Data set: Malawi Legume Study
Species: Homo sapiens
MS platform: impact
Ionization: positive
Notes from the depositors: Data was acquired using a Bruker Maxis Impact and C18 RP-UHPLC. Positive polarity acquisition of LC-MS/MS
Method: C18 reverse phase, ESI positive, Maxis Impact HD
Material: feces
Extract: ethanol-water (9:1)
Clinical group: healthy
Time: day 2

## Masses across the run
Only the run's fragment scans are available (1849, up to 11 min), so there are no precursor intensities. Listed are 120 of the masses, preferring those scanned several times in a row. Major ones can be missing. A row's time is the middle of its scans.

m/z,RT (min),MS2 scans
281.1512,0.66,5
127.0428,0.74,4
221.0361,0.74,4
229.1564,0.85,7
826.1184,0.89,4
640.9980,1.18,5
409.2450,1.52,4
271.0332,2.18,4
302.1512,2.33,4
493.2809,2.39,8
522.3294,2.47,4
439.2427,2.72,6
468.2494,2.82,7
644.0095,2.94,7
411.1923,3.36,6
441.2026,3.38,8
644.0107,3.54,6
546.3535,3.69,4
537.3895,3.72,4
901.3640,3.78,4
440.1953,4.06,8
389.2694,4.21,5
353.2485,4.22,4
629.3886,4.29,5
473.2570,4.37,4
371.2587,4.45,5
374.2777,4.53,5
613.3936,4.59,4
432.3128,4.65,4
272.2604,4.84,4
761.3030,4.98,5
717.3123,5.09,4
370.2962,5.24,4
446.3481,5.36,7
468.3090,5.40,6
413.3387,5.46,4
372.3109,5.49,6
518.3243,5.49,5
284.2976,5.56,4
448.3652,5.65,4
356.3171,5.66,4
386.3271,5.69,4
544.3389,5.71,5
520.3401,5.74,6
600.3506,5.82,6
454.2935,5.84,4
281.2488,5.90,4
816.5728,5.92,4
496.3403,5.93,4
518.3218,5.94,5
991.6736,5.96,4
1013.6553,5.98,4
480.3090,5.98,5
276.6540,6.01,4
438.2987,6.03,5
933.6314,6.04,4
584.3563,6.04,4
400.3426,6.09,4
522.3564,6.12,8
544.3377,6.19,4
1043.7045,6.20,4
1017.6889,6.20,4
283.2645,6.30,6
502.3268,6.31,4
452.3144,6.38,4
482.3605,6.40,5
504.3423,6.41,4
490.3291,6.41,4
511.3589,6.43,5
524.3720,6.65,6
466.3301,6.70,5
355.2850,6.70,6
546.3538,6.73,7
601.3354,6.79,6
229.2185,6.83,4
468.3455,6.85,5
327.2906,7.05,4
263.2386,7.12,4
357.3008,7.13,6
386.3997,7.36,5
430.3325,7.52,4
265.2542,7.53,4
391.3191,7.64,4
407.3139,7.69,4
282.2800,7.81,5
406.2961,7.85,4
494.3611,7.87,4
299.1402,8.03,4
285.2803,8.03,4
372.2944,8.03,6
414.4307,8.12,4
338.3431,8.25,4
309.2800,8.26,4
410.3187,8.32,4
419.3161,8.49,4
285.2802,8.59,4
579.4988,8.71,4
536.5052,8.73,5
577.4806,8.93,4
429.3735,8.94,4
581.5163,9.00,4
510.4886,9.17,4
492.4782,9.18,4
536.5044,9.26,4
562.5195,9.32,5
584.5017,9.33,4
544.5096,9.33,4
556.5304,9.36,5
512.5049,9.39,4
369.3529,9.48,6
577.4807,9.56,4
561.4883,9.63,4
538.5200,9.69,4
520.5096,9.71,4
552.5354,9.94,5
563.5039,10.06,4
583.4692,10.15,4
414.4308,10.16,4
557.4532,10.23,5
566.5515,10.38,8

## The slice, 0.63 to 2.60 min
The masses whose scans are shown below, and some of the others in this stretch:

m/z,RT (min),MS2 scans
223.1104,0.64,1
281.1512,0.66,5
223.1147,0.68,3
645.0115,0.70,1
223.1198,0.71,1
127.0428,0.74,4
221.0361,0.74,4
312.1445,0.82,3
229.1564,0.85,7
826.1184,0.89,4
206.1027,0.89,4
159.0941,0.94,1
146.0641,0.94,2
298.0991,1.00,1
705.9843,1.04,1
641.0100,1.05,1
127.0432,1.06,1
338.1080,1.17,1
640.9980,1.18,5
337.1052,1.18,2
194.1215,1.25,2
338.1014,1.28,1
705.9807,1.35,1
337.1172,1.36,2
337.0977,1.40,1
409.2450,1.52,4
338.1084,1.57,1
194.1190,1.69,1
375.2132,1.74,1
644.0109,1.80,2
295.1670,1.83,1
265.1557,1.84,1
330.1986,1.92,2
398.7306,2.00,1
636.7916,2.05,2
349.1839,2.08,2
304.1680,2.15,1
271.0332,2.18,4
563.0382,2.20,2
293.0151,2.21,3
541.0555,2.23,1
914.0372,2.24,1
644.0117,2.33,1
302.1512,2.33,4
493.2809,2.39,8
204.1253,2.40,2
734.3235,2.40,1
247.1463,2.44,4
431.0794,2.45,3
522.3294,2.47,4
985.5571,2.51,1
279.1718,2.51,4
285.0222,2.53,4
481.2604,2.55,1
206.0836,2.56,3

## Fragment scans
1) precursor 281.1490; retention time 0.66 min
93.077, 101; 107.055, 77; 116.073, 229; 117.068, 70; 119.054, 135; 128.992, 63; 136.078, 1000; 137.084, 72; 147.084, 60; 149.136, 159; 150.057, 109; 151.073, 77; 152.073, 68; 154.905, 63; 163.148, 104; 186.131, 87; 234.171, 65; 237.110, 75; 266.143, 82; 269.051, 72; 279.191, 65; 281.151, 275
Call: C14H21N2O4+; most likely C14H20N2O4 as [M+H]+. No structure assigned. A better scan would help confirm this.
Possible structures for C14H20N2O4 [M+H]+ (probability):
- 0.10 Tyrosyl-Valine, CC(C)C(NC(=O)C(N)Cc1ccc(O)cc1)C(=O)O
- 0.04 CCCC(NC(=O)C(N)Cc1ccc(O)cc1)C(=O)O (in silico)
- 0.86 not listed
Peaks:
- 136.078: C8H10NO+
- 150.057: C8H8NO2+
- 151.073: C4H11N2O4+
- 152.073: C8H10NO2+
- 163.148: C12H19+
- 186.131: C13H16N+ (CH5NO4 lost)
- 281.151: precursor

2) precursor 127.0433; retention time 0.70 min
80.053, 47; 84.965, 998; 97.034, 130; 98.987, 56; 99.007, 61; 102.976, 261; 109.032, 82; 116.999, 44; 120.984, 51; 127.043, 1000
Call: Reads as inorganic or metal-containing ion.

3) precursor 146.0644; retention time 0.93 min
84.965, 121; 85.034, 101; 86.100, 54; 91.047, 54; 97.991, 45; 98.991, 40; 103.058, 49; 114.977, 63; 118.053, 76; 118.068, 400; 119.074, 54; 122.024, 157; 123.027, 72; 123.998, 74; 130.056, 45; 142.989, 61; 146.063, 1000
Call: Best ion formula, uncertain: C6H12NOS+. A better scan would help confirm this.

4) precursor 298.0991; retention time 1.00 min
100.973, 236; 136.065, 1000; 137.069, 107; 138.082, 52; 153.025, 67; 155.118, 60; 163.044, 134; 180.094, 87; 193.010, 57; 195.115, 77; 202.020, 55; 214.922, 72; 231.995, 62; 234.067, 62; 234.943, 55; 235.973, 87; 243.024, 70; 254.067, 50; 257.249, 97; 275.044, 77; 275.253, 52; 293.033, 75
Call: [M+H]+ of C11H15N5O3S; best candidate, uncertain: 5'-methylthioadenosine, CSCC1OC(n2cnc3c(N)ncnc32)C(O)C1O. A better scan would help confirm this.
Possible structures for C11H15N5O3S [M+H]+ (probability):
- 0.52 5'-methylthioadenosine, CSCC1OC(n2cnc3c(N)ncnc32)C(O)C1O
- 0.11 CSC1C(O)C(CO)OC1n1cnc2c(N)ncnc21
- 0.04 CC1(n2cnc3c(N)ncnc32)OC(CO)C(O)C1S
- 0.33 not listed
Peaks:
- 155.118: C8H15N2O+
- 163.044: C6H11O3S+
- 195.115: C10H15N2O2+
- 234.067: C6H12N5O3S+ (C5H4 lost)

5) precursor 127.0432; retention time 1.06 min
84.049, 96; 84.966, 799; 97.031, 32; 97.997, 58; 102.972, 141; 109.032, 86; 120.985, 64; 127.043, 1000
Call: Reads as inorganic or metal-containing ion.

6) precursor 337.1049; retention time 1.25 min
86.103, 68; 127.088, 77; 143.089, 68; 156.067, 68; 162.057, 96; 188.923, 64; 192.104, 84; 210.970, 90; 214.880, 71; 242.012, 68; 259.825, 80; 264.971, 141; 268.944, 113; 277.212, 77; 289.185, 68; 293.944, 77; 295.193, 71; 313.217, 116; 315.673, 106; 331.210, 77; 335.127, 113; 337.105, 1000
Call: Best ion formula, uncertain: C18H18NaO5+. Another ion of the same compound would help confirm this.

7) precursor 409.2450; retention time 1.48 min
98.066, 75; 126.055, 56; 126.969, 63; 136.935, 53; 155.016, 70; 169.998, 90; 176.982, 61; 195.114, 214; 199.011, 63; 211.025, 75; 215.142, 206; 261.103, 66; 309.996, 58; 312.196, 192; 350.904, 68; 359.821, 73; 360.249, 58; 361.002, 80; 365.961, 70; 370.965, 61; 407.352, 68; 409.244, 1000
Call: Ion formula C20H33N4O5+; adduct and structure open. A better scan would help confirm this.

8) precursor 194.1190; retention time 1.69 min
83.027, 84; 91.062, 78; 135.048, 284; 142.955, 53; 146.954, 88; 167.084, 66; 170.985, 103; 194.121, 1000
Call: Ion formula C11H16NO2+; adduct and structure open. A better scan would help confirm this.

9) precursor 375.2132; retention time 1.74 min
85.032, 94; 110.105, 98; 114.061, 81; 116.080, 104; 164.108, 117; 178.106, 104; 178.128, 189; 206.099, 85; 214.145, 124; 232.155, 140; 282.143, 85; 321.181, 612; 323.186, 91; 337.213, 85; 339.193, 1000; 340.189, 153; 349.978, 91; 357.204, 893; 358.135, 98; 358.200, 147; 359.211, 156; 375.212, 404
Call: C17H31N2O7+; most likely C17H30N2O7 as [M+H]+. No structure assigned. A better scan would help confirm this.
Peaks:
- 164.108: C10H14NO+
- 206.099: C15H12N+
- 214.145: C11H20NO3+
- 232.155: C11H22NO4+
- 321.181: C17H25N2O4+ (3 H2O lost)
- 339.193: C17H27N2O5+ (2 H2O lost)
- 357.204: C17H29N2O6+ (H2O lost)
- 375.212: precursor

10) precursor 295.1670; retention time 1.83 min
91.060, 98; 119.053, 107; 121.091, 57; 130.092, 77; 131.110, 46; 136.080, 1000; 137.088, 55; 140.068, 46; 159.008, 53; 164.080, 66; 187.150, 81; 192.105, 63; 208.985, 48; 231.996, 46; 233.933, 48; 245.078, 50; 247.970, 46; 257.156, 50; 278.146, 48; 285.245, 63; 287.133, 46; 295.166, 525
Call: C15H23N2O4+; most likely C15H22N2O4 as [M+H]+. No structure assigned. Much of the strong signal is not assigned to this ion.

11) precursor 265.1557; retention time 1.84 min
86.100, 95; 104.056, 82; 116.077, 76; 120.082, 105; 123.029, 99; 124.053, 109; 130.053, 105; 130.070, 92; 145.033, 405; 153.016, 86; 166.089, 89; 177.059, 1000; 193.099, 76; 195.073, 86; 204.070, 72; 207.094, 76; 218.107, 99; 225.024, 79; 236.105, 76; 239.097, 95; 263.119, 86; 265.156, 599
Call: C14H21N2O3+; most likely C14H20N2O3 as [M+H]+. No structure assigned. Much of the strong signal is not assigned to this ion.

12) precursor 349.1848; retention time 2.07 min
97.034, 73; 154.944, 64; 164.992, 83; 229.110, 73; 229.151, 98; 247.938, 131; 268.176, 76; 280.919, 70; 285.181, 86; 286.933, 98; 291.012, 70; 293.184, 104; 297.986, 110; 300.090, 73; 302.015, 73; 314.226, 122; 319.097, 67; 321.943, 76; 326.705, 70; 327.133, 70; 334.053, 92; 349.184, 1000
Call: Ion formula C14H30NaO8+; adduct and structure open. Another ion of the same compound would help confirm this.

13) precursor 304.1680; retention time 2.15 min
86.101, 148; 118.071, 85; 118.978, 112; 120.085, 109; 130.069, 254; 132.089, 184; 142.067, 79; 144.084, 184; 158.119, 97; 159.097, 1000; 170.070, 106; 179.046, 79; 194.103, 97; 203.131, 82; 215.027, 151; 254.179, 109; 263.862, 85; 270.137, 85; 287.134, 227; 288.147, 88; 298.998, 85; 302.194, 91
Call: Ion formula C16H22N3O3+; adduct and structure open. A better scan would help confirm this. Much of the strong signal is not assigned to this ion.

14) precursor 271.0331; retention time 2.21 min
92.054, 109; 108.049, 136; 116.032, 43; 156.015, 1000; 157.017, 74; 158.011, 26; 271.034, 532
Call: sulfamethizole, Cc1nnc(NS(=O)(=O)c2ccc(N)cc2)s1; C9H10N4O2S2, [M+H]+. No standard was run.

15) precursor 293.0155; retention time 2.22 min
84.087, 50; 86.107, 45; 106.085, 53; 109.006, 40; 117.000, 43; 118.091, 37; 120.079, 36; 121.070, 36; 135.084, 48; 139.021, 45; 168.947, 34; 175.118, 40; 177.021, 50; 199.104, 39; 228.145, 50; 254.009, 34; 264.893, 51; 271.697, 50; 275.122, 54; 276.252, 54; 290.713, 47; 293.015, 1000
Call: Elutes with scan 14, and together they fit one molecule, C9H10N4O2S2, as [M+H]+ there and [M+Na]+ here. That would make the ion C9H10N4NaO2S2+.

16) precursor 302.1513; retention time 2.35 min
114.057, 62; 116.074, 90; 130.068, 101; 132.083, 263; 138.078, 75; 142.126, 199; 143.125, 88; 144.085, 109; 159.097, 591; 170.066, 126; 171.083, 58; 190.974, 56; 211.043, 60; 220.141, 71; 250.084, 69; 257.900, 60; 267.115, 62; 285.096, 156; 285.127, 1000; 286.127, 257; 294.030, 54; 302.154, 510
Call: Tentatively trp-pro, NC(Cc1c[nH]c2ccccc12)C(=O)N1CCCC1C(=O)O or a related isomer (C16H19N3O3, [M+H]+).

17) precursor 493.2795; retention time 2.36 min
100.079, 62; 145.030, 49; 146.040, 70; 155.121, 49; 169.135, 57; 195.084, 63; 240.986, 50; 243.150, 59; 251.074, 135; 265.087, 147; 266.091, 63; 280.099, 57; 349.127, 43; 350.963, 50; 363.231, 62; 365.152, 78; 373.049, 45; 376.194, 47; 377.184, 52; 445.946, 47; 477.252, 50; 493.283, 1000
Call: Best ion formula, uncertain: C28H37N4O4+. A better scan would help confirm this.

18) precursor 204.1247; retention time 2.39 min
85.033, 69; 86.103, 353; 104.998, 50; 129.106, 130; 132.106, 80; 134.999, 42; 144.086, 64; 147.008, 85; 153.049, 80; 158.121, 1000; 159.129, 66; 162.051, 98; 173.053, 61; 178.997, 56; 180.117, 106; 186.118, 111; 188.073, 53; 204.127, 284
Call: Ion formula C9H18NO4+; adduct and structure open. A better scan would help confirm this.

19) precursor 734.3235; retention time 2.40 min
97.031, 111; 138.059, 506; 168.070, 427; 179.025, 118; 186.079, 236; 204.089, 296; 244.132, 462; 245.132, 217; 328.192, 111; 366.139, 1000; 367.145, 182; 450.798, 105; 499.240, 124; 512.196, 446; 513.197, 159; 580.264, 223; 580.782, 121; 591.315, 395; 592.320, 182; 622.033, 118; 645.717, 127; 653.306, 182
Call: Best ion formula, uncertain: C28H52N3O19+.
Possible structures for C28H48N2O19 [M+NH4]+ (probability):
- 0.08 CC(=O)NC1C(OC2C(NC(C)=O)C(O)OC(CO)C2OC2OC(C)C(O)C(O)C2OC2OC(C)C(O)C(O)C2O)OC(CO)C(O)C1O
- 0.06 CC(=O)NC1C(O)OC(CO)C(O)C1OC1OC(C)C(OC2OC(CO)C(O)C(OC3OC(C)C(O)C(O)C3O)C2NC(C)=O)C(O)C1O
- 0.06 CC(=O)NC1C(O)OC(CO)C(O)C1OC1OC(C)C(O)C(OC2OC(CO)C(O)C(OC3OC(C)C(O)C(O)C3O)C2O)C1NC(C)=O
- 0.04 beta-GalpNAc-(1->4)-[alpha-Fucp-(1->2)-Fucp-(1->3)]-GlcpNAc, CC(=O)NC1C(OC2C(CO)OC(O)C(NC(C)=O)C2OC2OC(C)C(O)C(O)C2OC2OC(C)C(O)C(O)C2O)OC(CO)C(O)C1O
- 0.04 CC(=O)NC1C(OC2C(O)C(C)OC(OC3C(O)C(CO)OC(O)C3NC(C)=O)C2O)OC(CO)C(OC2OC(C)C(O)C(O)C2O)C1O
- 0.72 not listed
Peaks:
- 204.089: C8H14NO5+
- 328.192: C20H26NO3+
- 499.240: C21H39O13+
- 591.315: C27H47N2O12+
- 653.306: C24H49N2O18+ (C4H3NO lost)

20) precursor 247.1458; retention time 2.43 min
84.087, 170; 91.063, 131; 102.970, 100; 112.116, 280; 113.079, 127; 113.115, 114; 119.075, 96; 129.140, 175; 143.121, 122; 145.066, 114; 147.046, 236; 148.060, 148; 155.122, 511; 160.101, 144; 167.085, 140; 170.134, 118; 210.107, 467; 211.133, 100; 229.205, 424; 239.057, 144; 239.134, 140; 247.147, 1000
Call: Best ion formula, uncertain: C14H19N2O2+. A better scan would help confirm this. Much of the strong signal is not assigned to this ion.

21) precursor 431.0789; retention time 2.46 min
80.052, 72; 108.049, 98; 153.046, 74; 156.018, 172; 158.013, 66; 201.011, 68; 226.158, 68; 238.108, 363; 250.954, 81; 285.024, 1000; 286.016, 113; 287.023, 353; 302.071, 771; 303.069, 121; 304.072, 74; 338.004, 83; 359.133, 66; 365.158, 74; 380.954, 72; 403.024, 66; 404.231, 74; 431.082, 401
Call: C16H20ClN4O6S+; most likely C16H19ClN4O6S as [M+H]+. No structure assigned. Likely class: Benzene and substituted derivatives. A better scan would help confirm this.
Peaks:
- 108.049: C3H10NOS+
- 238.108: C12H16NO4+
- 250.954: C6H4ClN2O5S+
- 304.072: C11H15ClN3O5+
- 338.004: C13H9ClN3O4S+
- 431.082: precursor

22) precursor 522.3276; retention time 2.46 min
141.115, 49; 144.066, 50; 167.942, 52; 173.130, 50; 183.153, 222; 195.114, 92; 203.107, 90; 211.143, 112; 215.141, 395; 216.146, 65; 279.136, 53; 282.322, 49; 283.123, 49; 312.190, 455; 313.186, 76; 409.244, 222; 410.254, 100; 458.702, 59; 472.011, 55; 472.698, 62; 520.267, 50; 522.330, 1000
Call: C26H44N5O6+; most likely C26H43N5O6 as [M+H]+. No structure assigned. Likely class: Polypeptides. A better scan would help confirm this.
Possible structures for C26H43N5O6 [M+H]+ (probability):
- 0.08 CCC(C)C(N)C(=O)N1CCCC1C(=O)N1CCCC1C(=O)N1CCCC1C(=O)NC(C(=O)O)C(C)C (in silico)
- 0.07 CC(C)CC(N)C(=O)N1CCCC1C(=O)N1CCCC1C(=O)N1CCCC1C(=O)NC(C(=O)O)C(C)C (in silico)
- 0.85 not listed
Peaks:
- 141.115: C6H13N4+
- 144.066: C6H10NO3+
- 173.130: C8H17N2O2+
- 195.114: C10H15N2O2+
- 211.143: C6H19N4O4+
- 215.141: C10H19N2O3+
- 279.136: C14H19N2O4+
- 312.190: C10H26N5O6+
- 313.186: C14H25N4O4+
- 409.244: C20H33N4O5+
- 522.330: precursor

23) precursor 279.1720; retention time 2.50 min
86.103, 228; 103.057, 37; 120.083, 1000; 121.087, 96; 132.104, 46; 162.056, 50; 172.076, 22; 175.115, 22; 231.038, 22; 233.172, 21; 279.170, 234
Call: C15H23N2O3+; most likely C15H22N2O3 as [M+H]+. No structure assigned. Much of the strong signal is not assigned to this ion.

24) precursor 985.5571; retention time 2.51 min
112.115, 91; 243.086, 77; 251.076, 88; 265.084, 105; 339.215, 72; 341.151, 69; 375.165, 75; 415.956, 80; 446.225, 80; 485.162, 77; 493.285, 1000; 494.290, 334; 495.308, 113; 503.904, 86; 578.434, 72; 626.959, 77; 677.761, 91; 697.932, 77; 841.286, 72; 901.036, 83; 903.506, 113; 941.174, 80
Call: C56H73N8O8+; most likely C28H36N4O4 as [2M+H]+. No structure assigned. Another ion of the same compound would help confirm this.
Peaks:
- 903.506: C52H67N6O8+ (C4H6N2 lost)

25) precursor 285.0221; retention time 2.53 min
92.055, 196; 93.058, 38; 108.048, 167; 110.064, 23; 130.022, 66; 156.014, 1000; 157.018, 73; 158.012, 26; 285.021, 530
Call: [M+H]+ of C10H9ClN4O2S, probably Sulfachloropyridazine, Nc1ccc(S(=O)(=O)Nc2ccc(Cl)nn2)cc1. Much of the strong signal is not assigned to this ion.

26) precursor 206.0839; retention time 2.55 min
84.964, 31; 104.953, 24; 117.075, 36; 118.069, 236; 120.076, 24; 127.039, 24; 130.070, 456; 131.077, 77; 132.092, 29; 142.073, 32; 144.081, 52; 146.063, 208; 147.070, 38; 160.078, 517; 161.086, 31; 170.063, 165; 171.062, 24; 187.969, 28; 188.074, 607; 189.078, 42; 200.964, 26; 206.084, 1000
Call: Best ion formula, uncertain: C8H16NO3S+. A better scan would help confirm this.
Peaks:
- 117.075: C6H13S+ (C2H3NO3 lost)
- 118.069: C5H12NS+ (C3H4O3 lost)
- 130.070: C6H12NS+ (C2H4O3 lost)
- 146.063: C6H12NOS+ (C2H4O2 lost)
- 170.063: C8H12NOS+ (2 H2O lost)
- 188.074: C8H14NO2S+ (H2O lost)
- 206.084: precursor

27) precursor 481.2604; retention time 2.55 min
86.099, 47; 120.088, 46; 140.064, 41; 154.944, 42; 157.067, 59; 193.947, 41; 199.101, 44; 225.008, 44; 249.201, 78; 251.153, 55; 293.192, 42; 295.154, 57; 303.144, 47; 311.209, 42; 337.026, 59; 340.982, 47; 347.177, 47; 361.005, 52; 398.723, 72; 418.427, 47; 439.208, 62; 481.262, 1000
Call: Ion formula C20H42NaO11+; adduct and structure open. Another ion of the same compound would help confirm this.

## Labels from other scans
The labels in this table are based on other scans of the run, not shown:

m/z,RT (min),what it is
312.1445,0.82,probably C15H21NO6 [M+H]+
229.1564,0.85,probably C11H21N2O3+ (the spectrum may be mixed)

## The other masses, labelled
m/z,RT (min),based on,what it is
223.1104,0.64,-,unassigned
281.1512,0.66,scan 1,probably C14H20N2O4 [M+H]+
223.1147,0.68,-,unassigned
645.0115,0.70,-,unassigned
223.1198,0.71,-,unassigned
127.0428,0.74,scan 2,probably an inorganic or metal-containing ion
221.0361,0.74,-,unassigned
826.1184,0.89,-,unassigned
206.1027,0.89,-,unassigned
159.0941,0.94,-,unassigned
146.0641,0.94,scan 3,tentatively C6H12NOS+
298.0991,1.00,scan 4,"tentatively 5'-methylthioadenosine, C11H15N5O3S [M+H]+"
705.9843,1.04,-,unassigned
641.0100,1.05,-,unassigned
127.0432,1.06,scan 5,probably an inorganic or metal-containing ion
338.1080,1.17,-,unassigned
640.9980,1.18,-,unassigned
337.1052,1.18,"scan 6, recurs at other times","tentatively C18H18NaO5+ (perhaps background, or a peak's tail)"
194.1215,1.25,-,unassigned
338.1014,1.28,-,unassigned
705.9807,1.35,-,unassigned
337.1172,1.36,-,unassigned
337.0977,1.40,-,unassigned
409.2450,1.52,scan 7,probably C20H33N4O5+
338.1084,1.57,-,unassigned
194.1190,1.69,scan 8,probably C11H16NO2+
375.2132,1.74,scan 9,probably C17H30N2O7 [M+H]+
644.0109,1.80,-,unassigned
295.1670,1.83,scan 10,probably C15H22N2O4 [M+H]+ (the spectrum may be mixed)
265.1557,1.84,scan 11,probably C14H20N2O3 [M+H]+ (the spectrum may be mixed)
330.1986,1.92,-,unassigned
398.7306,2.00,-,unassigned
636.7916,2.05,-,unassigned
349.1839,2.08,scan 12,probably C14H30NaO8+
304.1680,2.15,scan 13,probably C16H22N3O3+ (the spectrum may be mixed)
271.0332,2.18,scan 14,"likely sulfamethizole, C9H10N4O2S2 [M+H]+, often an added standard"
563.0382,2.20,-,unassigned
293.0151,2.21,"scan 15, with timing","probably [M+Na]+ of the molecule that gives 271.0332 (likely sulfamethizole), often an added standard"
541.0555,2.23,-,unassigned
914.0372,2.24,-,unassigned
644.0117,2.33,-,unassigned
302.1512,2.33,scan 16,"tentatively trp-pro or an isomer, C16H19N3O3 [M+H]+"
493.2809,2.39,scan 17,tentatively C28H37N4O4+
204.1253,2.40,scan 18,probably C9H18NO4+
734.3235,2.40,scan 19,tentatively C28H52N3O19+
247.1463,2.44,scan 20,tentatively C14H19N2O2+ (the spectrum may be mixed)
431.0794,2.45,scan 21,probably C16H19ClN4O6S [M+H]+
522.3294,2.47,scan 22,probably C26H43N5O6 [M+H]+
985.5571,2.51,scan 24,probably C28H36N4O4 [2M+H]+
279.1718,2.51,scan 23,probably C15H22N2O3 [M+H]+ (the spectrum may be mixed)
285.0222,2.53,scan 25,"likely Sulfachloropyridazine, C10H9ClN4O2S [M+H]+ (the spectrum may be mixed), often an added standard"
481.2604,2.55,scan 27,probably C20H42NaO11+
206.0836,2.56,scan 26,tentatively C8H16NO3S+

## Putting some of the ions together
- At 2.18 min, 2 masses probably come from one molecule, likely sulfamethizole (C9H10N4O2S2), often an added standard: 271.0332 [M+H]+ and 293.0151 [M+Na]+.